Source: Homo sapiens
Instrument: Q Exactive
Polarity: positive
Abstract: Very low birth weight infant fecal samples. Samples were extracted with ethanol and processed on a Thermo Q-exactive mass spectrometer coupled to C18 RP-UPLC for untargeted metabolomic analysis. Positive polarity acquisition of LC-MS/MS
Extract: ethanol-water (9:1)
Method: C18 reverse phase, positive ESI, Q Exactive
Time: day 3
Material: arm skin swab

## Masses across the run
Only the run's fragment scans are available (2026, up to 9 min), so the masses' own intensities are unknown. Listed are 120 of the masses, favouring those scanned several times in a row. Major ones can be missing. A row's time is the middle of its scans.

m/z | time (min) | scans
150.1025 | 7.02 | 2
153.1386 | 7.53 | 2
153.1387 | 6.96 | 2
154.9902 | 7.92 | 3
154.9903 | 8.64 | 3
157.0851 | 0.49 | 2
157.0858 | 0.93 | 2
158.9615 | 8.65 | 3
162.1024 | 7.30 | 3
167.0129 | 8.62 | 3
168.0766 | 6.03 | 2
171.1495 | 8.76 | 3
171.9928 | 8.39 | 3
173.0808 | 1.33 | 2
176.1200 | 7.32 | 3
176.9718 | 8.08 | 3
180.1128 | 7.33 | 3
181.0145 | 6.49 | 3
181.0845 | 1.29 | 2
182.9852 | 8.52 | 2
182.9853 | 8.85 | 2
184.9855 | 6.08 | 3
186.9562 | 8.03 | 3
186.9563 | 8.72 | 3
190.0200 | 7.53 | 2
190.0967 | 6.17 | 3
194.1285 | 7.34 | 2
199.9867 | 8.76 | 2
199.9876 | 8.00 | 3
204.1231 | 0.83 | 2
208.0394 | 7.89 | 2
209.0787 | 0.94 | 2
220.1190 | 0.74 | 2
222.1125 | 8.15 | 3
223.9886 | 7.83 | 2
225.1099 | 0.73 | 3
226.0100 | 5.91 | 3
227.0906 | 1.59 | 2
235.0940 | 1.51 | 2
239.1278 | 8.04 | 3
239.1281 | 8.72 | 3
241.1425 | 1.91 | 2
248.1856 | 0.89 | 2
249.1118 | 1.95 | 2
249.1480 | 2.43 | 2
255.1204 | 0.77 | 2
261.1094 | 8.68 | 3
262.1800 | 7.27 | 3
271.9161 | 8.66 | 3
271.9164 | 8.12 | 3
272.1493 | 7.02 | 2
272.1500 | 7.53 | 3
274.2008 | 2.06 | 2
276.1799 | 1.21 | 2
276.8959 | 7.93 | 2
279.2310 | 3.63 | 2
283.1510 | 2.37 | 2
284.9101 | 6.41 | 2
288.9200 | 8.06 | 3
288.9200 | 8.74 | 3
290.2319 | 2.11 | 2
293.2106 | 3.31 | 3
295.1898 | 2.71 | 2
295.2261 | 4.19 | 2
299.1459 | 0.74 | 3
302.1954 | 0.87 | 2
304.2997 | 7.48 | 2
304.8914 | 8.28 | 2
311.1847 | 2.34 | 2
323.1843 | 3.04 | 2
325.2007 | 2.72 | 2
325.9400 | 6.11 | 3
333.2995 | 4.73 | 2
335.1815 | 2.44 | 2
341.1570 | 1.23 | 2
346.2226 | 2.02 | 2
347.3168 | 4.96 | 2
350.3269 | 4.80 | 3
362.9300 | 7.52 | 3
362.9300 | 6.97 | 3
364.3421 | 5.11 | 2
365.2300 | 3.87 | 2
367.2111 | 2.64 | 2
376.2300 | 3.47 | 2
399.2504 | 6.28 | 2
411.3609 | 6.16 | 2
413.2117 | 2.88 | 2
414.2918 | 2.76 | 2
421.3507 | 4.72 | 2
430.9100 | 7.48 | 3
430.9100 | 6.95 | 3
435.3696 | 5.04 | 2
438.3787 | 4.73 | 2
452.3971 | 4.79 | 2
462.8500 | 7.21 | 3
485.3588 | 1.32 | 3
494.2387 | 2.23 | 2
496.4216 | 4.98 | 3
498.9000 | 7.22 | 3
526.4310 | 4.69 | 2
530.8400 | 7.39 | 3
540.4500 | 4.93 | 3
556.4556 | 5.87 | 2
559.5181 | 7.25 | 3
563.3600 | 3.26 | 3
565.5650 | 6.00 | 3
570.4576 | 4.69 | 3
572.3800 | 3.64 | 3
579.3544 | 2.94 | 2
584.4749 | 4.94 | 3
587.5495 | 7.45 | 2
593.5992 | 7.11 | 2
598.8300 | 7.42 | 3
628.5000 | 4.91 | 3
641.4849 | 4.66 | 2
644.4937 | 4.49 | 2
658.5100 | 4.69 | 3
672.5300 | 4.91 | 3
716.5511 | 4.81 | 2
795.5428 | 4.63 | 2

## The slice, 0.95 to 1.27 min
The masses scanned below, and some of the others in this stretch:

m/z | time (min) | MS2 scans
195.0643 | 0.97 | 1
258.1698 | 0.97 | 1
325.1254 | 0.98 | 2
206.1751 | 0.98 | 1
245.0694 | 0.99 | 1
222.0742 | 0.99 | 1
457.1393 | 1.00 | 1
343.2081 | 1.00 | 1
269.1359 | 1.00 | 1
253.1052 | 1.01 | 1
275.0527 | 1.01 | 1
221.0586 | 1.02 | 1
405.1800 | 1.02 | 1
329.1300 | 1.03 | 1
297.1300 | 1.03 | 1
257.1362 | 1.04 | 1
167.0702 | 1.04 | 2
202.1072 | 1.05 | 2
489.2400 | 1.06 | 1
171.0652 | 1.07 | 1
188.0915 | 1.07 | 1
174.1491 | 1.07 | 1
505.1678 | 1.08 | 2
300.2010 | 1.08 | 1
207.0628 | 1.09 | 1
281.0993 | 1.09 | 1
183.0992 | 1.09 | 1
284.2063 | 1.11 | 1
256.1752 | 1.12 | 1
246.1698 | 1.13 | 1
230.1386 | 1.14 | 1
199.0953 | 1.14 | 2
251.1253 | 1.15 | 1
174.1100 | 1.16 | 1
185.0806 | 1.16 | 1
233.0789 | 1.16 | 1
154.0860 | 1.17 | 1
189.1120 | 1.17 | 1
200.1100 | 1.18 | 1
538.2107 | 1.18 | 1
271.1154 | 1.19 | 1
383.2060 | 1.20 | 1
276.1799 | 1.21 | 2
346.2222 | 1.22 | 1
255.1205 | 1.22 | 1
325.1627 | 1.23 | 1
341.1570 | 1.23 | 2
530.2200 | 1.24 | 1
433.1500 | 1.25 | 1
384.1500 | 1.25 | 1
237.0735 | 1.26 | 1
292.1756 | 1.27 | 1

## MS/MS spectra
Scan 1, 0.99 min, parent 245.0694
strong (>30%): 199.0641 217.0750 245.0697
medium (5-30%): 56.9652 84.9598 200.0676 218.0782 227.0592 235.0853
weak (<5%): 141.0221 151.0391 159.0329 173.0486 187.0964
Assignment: Likely metal adduct ion. Estimated probability 0.85.

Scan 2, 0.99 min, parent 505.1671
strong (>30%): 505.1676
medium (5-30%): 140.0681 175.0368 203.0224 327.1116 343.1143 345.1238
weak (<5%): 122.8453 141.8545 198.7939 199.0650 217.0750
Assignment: The ion is C23H30NaO11+. A better scan would help confirm this.

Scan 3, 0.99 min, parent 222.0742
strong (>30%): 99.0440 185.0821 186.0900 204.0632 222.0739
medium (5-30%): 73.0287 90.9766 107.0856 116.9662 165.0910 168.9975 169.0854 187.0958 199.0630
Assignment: Ion formula probably C9H13NNaO4+. A better scan would help confirm this. Estimated probability 0.71.
Peak formulas, by exact mass:
222.0739: C9H13NNaO4+ precursor
204.0632: C9H11NNaO3+ (H2O lost)
185.0821: C9H13O4+ (NNa lost)
169.0854: C9H13O3+ (NNaO lost)
107.0856: C8H11+
99.0440: C5H7O2+
73.0287: C3H5O2+

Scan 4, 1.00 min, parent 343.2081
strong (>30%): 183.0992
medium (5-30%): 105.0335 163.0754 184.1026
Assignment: The ion is C16H32NaO6+. Estimated probability 0.97.
Peak formulas, by exact mass:
183.0992: C8H16NaO3+
163.0754: C10H11O2+
105.0335: C7H5O+

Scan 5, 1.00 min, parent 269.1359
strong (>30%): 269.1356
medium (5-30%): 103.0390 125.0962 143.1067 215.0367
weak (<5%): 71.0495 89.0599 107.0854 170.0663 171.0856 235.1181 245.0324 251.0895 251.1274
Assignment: Ion formula probably C12H22NaO5+. The call may need more than this one scan. Estimated probability 0.60.
Peak formulas, by exact mass:
269.1356: C12H22NaO5+ precursor
143.1067: C8H15O2+
107.0854: C8H11+
103.0390: C4H7O3+
89.0599: C4H9O2+
71.0495: C4H7O+

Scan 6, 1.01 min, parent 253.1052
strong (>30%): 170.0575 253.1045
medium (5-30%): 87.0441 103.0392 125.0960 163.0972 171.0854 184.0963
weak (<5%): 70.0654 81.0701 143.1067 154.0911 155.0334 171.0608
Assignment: Ion C11H18NaO5+, likely [M+Na]+ of C11H18O5; structure open. A better scan would help confirm this. Estimated probability 0.76.
Peak formulas, by exact mass:
253.1045: C11H18NaO5+ precursor
170.0575: C8H10O4+•
163.0972: C7H15O4+ (C4H3NaO lost)
155.0334: C7H7O4+
143.1067: C8H15O2+
103.0392: C4H7O3+
87.0441: C4H7O2+
81.0701: C6H9+

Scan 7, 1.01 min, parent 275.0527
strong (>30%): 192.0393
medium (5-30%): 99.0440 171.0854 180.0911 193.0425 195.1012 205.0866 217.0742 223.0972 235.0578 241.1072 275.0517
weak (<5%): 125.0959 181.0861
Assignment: Ion formula probably C12H12NaO6+. Estimated probability 0.51.
Peak formulas, by exact mass:
275.0517: C12H12NaO6+ precursor
192.0393: C8H9NaO4+•
99.0440: C5H7O2+

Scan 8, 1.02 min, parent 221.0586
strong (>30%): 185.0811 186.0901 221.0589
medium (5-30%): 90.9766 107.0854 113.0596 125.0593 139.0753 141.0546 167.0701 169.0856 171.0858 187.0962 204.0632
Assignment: Ion formula probably C10H10ClN4+. A better scan would help confirm this.

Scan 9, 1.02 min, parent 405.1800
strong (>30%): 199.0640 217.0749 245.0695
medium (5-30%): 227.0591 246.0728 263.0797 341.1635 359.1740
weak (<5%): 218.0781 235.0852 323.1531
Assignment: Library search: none. Tentative formulas, best first: C16H29N4O6S+, score 0.16.

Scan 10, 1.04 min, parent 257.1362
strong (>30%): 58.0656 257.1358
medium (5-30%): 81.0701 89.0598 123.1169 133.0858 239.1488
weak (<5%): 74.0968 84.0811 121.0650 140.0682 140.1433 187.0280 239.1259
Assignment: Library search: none. No formula scored well. Fragments with one fitting formula: 89.0598 C4H9O2+, 84.0811 C5H10N+, 81.0701 C6H9+, 74.0968 C4H12N+, 58.0656 C3H8N+. Often a marker: 89.0598 (polyethylene glycol unit); isomers are possible.

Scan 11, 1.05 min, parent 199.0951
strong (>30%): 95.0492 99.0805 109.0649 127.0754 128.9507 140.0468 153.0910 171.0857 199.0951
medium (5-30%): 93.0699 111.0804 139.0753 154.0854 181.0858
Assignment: Ion C10H15O4+, likely [M+H]+ of C10H14O4; structure open. Estimated probability 0.94.
Peak formulas, by exact mass:
199.0951: C10H15O4+ precursor
181.0858: C10H13O3+ (H2O lost)
153.0910: C9H13O2+ (CH2O2 lost)
140.0468: C7H8O3+•
139.0753: C8H11O2+ (C2H4O2 lost)
127.0754: C7H11O2+ (C3H4O2 lost)
111.0804: C7H11O+ (C3H4O3 lost)
109.0649: C7H9O+ (C3H6O3 lost)
99.0805: C6H11O+
95.0492: C6H7O+
93.0699: C7H9+

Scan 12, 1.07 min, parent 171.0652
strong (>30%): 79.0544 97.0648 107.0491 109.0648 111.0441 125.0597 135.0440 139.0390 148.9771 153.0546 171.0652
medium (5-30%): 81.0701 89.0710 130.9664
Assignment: The ion is C8H11O4+. Estimated probability 1.00.
Peak formulas, by exact mass:
171.0652: C8H11O4+ precursor
153.0546: C8H9O3+ (H2O lost)
139.0390: C7H7O3+ (CH4O lost)
135.0440: C8H7O2+ (2 H2O lost)
125.0597: C7H9O2+ (CH2O2 lost)
111.0441: C6H7O2+ (C2H4O2 lost)
109.0648: C7H9O+ (CH2O3 lost)
107.0491: C7H7O+ (CH2O2 + H2O lost)
97.0648: C6H9O+ (C2H2O3 lost)
81.0701: C6H9+ (C2H2O4 lost)
79.0544: C6H7+ (C2H4O4 lost)

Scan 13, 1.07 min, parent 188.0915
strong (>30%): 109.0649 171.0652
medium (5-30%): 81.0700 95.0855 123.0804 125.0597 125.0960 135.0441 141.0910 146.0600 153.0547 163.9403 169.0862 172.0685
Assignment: Ion C8H14NO4+, likely [M+NH4]+ of C8H10O4; structure open. Estimated probability 0.95.
Peak formulas, by exact mass:
171.0652: C8H11O4+ (NH3 lost)
153.0547: C8H9O3+ (H2O + NH3 lost)
135.0441: C8H7O2+ (2 H2O + NH3 lost)
125.0597: C7H9O2+ (CH5NO2 lost)
109.0649: C7H9O+ (CH5NO3 lost)
95.0855: C7H11+ (CH3NO4 lost)
81.0700: C6H9+

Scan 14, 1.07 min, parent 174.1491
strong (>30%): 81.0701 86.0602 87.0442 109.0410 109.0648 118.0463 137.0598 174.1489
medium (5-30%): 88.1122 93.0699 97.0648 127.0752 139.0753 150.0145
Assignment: Ion C9H20NO2+, likely [M+H]+ of C9H19NO2; structure open. Much of the strong signal is not assigned to this ion.

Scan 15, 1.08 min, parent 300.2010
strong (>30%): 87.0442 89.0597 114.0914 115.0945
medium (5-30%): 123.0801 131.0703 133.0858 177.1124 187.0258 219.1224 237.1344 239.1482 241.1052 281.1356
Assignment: The ion is C12H30NO7+. Estimated probability 1.00. Likely class: Organooxygen compounds.
Peak formulas, by exact mass:
239.1482: C10H23O6+ (C2H7NO lost)
237.1344: C10H21O6+
219.1224: C10H19O5+
133.0858: C6H13O3+
131.0703: C6H11O3+
89.0597: C4H9O2+
87.0442: C4H7O2+

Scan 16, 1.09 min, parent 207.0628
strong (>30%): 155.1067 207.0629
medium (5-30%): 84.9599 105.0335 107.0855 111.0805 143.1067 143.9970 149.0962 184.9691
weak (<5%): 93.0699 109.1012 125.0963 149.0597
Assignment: The ion is C9H12NaO4+. This ion alone may not settle the call.

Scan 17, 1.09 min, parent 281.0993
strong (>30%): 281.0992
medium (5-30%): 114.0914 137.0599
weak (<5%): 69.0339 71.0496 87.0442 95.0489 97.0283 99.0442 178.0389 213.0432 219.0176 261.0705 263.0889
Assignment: Ion formula probably C12H18NaO6+. A better scan would help confirm this. Estimated probability 0.76.
Peak formulas, by exact mass:
281.0992: C12H18NaO6+ precursor
263.0889: C12H16NaO5+ (H2O lost)
137.0599: C8H9O2+
99.0442: C5H7O2+
97.0283: C5H5O2+
95.0489: C6H7O+
87.0442: C4H7O2+
71.0496: C4H7O+
69.0339: C4H5O+

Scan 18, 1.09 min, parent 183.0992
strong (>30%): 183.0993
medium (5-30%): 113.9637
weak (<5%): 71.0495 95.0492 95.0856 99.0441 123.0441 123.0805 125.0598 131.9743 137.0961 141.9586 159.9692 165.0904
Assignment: Ion formula probably C6H11N6O+. A better scan would help confirm this.

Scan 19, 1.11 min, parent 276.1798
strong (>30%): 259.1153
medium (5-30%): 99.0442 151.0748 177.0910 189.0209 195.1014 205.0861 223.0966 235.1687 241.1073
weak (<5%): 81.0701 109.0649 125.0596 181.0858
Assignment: Ion formula probably C13H26NO5+. This ion alone may not settle the call. Much of the strong signal is not assigned to this ion.

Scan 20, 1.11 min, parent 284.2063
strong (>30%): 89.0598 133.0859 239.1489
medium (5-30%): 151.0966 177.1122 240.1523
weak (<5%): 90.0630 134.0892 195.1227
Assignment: Tentatively 3,6,9,12,15-Pentaoxaheptadecan-1-ol, CCOCCOCCOCCOCCOCCO (C12H26O6, [M+NH4]+). Estimated probability 0.55. Likely class: Organooxygen compounds.
Peak formulas, by exact mass:
239.1489: C10H23O6+ (C2H7N lost)
151.0966: C6H15O4+
133.0859: C6H13O3+
89.0598: C4H9O2+
Structure candidates for C12H26O6 [M+NH4]+, most likely first:
3,6,9,12,15-Pentaoxaheptadecan-1-ol, CCOCCOCCOCCOCCOCCO: 55%
not listed: 45%

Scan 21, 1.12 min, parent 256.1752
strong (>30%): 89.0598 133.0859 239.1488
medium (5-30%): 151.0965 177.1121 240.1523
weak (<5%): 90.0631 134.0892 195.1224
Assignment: Best structure, with high confidence: pentaethylene glycol, OCCOCCOCCOCCOCCO (C10H22O6, [M+NH4]+). Estimated probability 0.91. Likely class: Organooxygen compounds.
Peak formulas, by exact mass:
239.1488: C10H23O6+ (NH3 lost)
177.1121: C8H17O4+ from *CCOCCOCCOCCO
151.0965: C6H15O4+ from *OCCOCCOCCO
133.0859: C6H13O3+ from *CCOCCOCCO
89.0598: C4H9O2+ from *CCOCCO
Structure candidates for C10H22O6 [M+NH4]+, most likely first:
pentaethylene glycol, OCCOCCOCCOCCOCCO: 91%
not listed: 9%

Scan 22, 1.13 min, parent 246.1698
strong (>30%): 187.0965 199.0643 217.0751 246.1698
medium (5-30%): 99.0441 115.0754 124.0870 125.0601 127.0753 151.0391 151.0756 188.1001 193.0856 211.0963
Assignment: Ion C12H24NO4+, likely [M]+ of C12H24NO4; structure open. Estimated probability 0.77.
Peak formulas, by exact mass:
246.1698: C12H24NO4+ precursor
187.0965: C9H15O4+ (C3H9N lost)
151.0756: C9H11O2+
127.0753: C7H11O2+
125.0601: C7H9O2+
115.0754: C6H11O2+
99.0441: C5H7O2+
Structure candidates for C12H24NO4 [M]+, most likely first:
2-(6-carboxyhexanoyloxy)ethyl-trimethylazanium, C[N+](C)(C)CCOC(=O)CCCCCC(=O)O (in silico): 12%
not listed: 88%

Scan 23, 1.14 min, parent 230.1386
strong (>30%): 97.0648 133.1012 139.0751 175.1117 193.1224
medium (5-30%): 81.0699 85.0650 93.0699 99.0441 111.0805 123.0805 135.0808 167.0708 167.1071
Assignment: Ion C11H20NO4+, likely [M+NH4]+ of C11H16O4; structure open. Estimated probability 0.98.
Peak formulas, by exact mass:
167.1071: C10H15O2+ (CH5NO2 lost)
167.0708: C9H11O3+
139.0751: C8H11O2+ (C3H9NO2 lost)
135.0808: C9H11O+
133.1012: C10H13+
111.0805: C7H11O+
99.0441: C5H7O2+
97.0648: C6H9O+
93.0699: C7H9+
85.0650: C5H9O+
81.0699: C6H9+

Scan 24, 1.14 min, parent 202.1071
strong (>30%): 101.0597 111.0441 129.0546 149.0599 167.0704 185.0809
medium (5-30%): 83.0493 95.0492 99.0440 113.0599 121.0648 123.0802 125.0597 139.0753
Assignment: The ion is C9H16NO4+. Estimated probability 0.99.
Peak formulas, by exact mass:
185.0809: C9H13O4+ (NH3 lost)
167.0704: C9H11O3+ (H2O + NH3 lost)
149.0599: C9H9O2+ (2 H2O + NH3 lost)
139.0753: C8H11O2+ (CH5NO2 lost)
129.0546: C6H9O3+ (C3H7NO lost)
125.0597: C7H9O2+ (C2H7NO2 lost)
121.0648: C8H9O+
113.0599: C6H9O2+ (C3H7NO2 lost)
111.0441: C6H7O2+ (C3H9NO2 lost)
101.0597: C5H9O2+
99.0440: C5H7O2+
95.0492: C6H7O+
83.0493: C5H7O+

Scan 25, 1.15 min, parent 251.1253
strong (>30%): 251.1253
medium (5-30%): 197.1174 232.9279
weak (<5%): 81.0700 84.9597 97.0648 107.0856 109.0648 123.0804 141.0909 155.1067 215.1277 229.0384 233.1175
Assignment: Ion formula probably C12H20NaO4+. Estimated probability 0.59.
Peak formulas, by exact mass:
251.1253: C12H20NaO4+ precursor
215.1277: C11H19O4+ (CHNa lost)
197.1174: C11H17O3+ (CH3NaO lost)
155.1067: C9H15O2+ (C3H5NaO2 lost)
141.0909: C8H13O2+
109.0648: C7H9O+
107.0856: C8H11+
97.0648: C6H9O+
81.0700: C6H9+

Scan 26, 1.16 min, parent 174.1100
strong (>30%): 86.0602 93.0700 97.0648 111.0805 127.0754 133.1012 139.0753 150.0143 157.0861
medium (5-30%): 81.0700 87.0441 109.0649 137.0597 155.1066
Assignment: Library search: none. No formula scored well.

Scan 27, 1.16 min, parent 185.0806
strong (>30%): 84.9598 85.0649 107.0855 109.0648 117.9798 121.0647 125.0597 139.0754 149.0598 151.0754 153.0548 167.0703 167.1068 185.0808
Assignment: Ion C9H13O4+, likely [M+H]+ of C9H12O4; structure open. Estimated probability 0.80.
Peak formulas, by exact mass:
185.0808: C9H13O4+ precursor
167.0703: C9H11O3+ (H2O lost)
153.0548: C8H9O3+ (CH4O lost)
149.0598: C9H9O2+ (2 H2O lost)
139.0754: C8H11O2+ (CH2O2 lost)
125.0597: C7H9O2+ (C2H4O2 lost)
121.0647: C8H9O+ (CH2O2 + H2O lost)
109.0648: C7H9O+ (C2H4O3 lost)
107.0855: C8H11+ (CH2O4 lost)
85.0649: C5H9O+

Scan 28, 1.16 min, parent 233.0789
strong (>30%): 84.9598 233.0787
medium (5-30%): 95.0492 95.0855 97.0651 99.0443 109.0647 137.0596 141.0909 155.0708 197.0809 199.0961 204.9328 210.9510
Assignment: Ion formula probably C11H14NaO4+. A better scan would help confirm this. Estimated probability 0.87.
Peak formulas, by exact mass:
233.0787: C11H14NaO4+ precursor
197.0809: C10H13O4+ (CHNa lost)
155.0708: C8H11O3+ (C3H3NaO lost)
141.0909: C8H13O2+ (C3HNaO2 lost)
137.0596: C8H9O2+ (C3H5NaO2 lost)
109.0647: C7H9O+
99.0443: C5H7O2+
97.0651: C6H9O+
95.0855: C7H11+
95.0492: C6H7O+

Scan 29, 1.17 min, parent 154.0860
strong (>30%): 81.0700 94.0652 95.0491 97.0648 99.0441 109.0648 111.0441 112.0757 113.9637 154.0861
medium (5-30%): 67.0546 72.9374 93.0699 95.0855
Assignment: Ion formula probably C8H12NO2+. Estimated probability 0.85.
Peak formulas, by exact mass:
154.0861: C8H12NO2+ precursor
112.0757: C6H10NO+ (C2H2O lost)
111.0441: C6H7O2+ (C2H5N lost)
109.0648: C7H9O+ (CH3NO lost)
99.0441: C5H7O2+ (C3H5N lost)
97.0648: C6H9O+ (C2H3NO lost)
95.0855: C7H11+ (CHNO2 lost)
95.0491: C6H7O+ (C2H5NO lost)
94.0652: C6H8N+ (C2H4O2 lost)
93.0699: C7H9+ (CH3NO2 lost)
81.0700: C6H9+ (C2H3NO2 lost)
67.0546: C5H7+ (C3H5NO2 lost)

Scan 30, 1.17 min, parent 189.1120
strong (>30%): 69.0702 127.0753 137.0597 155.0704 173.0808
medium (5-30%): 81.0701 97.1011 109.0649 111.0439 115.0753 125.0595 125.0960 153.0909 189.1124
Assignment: The ion is C9H17O4+. Estimated probability 1.00.
Peak formulas, by exact mass:
189.1124: C9H17O4+ precursor
173.0808: C8H13O4+ (CH4 lost)
155.0704: C8H11O3+
153.0909: C9H13O2+ (2 H2O lost)
137.0597: C8H9O2+
127.0753: C7H11O2+ (C2H6O2 lost)
125.0595: C7H9O2+
115.0753: C6H11O2+ (C3H6O2 lost)
111.0439: C6H7O2+
109.0649: C7H9O+
97.1011: C7H13+ (C2H4O4 lost)
81.0701: C6H9+
69.0702: C5H9+

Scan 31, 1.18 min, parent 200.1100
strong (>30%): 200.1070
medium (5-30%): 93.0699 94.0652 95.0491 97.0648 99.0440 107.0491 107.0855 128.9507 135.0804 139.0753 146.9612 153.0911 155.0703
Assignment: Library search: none. Tentative formulas, best first: C10H18NOS+, score 0.32. Fragments with one fitting formula: 107.0855 C8H11+, 94.0652 C6H8N+, 93.0699 C7H9+.

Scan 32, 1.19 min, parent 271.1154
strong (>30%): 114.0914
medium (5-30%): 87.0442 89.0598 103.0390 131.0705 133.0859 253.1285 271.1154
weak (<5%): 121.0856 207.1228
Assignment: Ion formula probably C11H20NaO6+. A better scan would help confirm this. Much of the strong signal is not assigned to this ion.

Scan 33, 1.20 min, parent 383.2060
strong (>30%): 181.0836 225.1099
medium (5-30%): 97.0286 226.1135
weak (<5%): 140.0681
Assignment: Ion formula probably C18H32NaO7+. The call may need more than this one scan. Estimated probability 0.63.
Peak formulas, by exact mass:
225.1099: C10H18NaO4+
181.0836: C8H14NaO3+
97.0286: C5H5O2+

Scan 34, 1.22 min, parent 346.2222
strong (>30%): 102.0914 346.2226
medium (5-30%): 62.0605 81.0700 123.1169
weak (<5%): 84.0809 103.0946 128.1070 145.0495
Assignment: Ion C17H32NO6+, likely [M+H]+ of C17H31NO6; structure open. Estimated probability 0.99.
Peak formulas, by exact mass:
346.2226: C17H32NO6+ precursor
145.0495: C6H9O4+
123.1169: C9H15+
102.0914: C5H12NO+
81.0700: C6H9+
62.0605: C2H8NO+
Structure candidates for C17H31NO6 [M+H]+, most likely first:
CC1(C)CC(OC(=O)CCC(=O)OCCO)CC(C)(C)N1CCO (in silico): 16%
CC1(C)CC(OCCOC(=O)CCC(=O)O)CC(C)(C)N1CCO (in silico): 5%
not listed: 79%

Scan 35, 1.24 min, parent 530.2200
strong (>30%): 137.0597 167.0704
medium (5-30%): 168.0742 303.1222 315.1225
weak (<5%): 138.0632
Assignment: Ion C24H36NO12+, likely [M+NH4]+ of C24H32O12; structure open. Estimated probability 0.99.
Peak formulas, by exact mass:
303.1222: C17H19O5+
167.0704: C9H11O3+
137.0597: C8H9O2+

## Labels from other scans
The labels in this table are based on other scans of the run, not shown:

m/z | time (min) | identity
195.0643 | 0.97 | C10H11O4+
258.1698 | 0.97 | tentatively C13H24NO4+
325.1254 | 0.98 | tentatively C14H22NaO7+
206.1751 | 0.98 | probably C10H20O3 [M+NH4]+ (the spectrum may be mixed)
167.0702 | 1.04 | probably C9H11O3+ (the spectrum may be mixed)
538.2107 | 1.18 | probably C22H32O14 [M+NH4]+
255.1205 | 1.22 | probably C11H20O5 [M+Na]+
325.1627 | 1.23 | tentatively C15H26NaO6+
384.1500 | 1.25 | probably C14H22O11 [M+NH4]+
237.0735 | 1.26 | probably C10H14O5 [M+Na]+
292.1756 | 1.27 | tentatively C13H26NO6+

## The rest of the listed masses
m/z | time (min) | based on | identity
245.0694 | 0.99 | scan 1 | probably a metal adduct ion
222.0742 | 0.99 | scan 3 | tentatively C9H13NNaO4+
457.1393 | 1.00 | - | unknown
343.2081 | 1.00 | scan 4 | C16H32NaO6+
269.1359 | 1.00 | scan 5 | tentatively C12H22NaO5+
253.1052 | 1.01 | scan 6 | probably C11H18O5 [M+Na]+
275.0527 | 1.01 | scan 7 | tentatively C12H12NaO6+
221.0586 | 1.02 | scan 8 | tentatively C10H10ClN4+
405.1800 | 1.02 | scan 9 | unknown
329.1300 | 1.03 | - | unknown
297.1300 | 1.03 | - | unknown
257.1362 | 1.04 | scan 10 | unknown
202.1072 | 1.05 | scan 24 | C9H16NO4+
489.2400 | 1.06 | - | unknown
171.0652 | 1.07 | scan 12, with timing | probably [M+H]+ of the molecule that gives 188.0915 (C8H10O4)
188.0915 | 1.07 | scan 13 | probably C8H10O4 [M+NH4]+
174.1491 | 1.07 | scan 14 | probably C9H19NO2 [M+H]+ (the spectrum may be mixed)
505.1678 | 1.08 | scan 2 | probably C23H30NaO11+
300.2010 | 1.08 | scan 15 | C12H30NO7+
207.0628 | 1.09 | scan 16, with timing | probably [M+Na]+ of the molecule that gives 185.0806 (C9H12O4)
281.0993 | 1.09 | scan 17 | tentatively C12H18NaO6+
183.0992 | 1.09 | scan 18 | tentatively C6H11N6O+
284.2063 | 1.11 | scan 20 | tentatively 3,6,9,12,15-Pentaoxaheptadecan-1-ol, C12H26O6 [M+NH4]+, usually a lab contaminant
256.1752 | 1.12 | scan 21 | pentaethylene glycol, C10H22O6 [M+NH4]+, usually a lab contaminant
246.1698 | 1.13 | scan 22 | probably C12H24NO4 [M]+
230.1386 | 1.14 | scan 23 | probably C11H16O4 [M+NH4]+
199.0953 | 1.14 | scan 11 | probably C10H14O4 [M+H]+
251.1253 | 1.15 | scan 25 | tentatively C12H20NaO4+
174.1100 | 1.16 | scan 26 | unknown
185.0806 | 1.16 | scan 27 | probably C9H12O4 [M+H]+
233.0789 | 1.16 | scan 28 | tentatively C11H14NaO4+
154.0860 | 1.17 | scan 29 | tentatively C8H12NO2+
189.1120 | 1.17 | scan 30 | C9H17O4+
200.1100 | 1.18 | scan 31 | unknown
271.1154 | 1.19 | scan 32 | tentatively C11H20NaO6+ (the spectrum may be mixed)
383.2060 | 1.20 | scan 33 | tentatively C18H32NaO7+
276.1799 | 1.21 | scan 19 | tentatively C13H26NO5+ (the spectrum may be mixed)
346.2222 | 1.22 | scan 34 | probably C17H31NO6 [M+H]+
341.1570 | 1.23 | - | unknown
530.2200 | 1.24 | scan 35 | probably C24H32O12 [M+NH4]+
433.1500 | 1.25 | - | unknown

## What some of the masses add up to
- At 1.07 min, 2 masses probably come from one molecule, C8H10O4: 188.0915 [M+NH4]+ and 171.0652 [M+H]+.
- At 1.16 min, 2 masses probably come from one molecule, C9H12O4: 185.0806 [M+H]+ and 207.0628 [M+Na]+.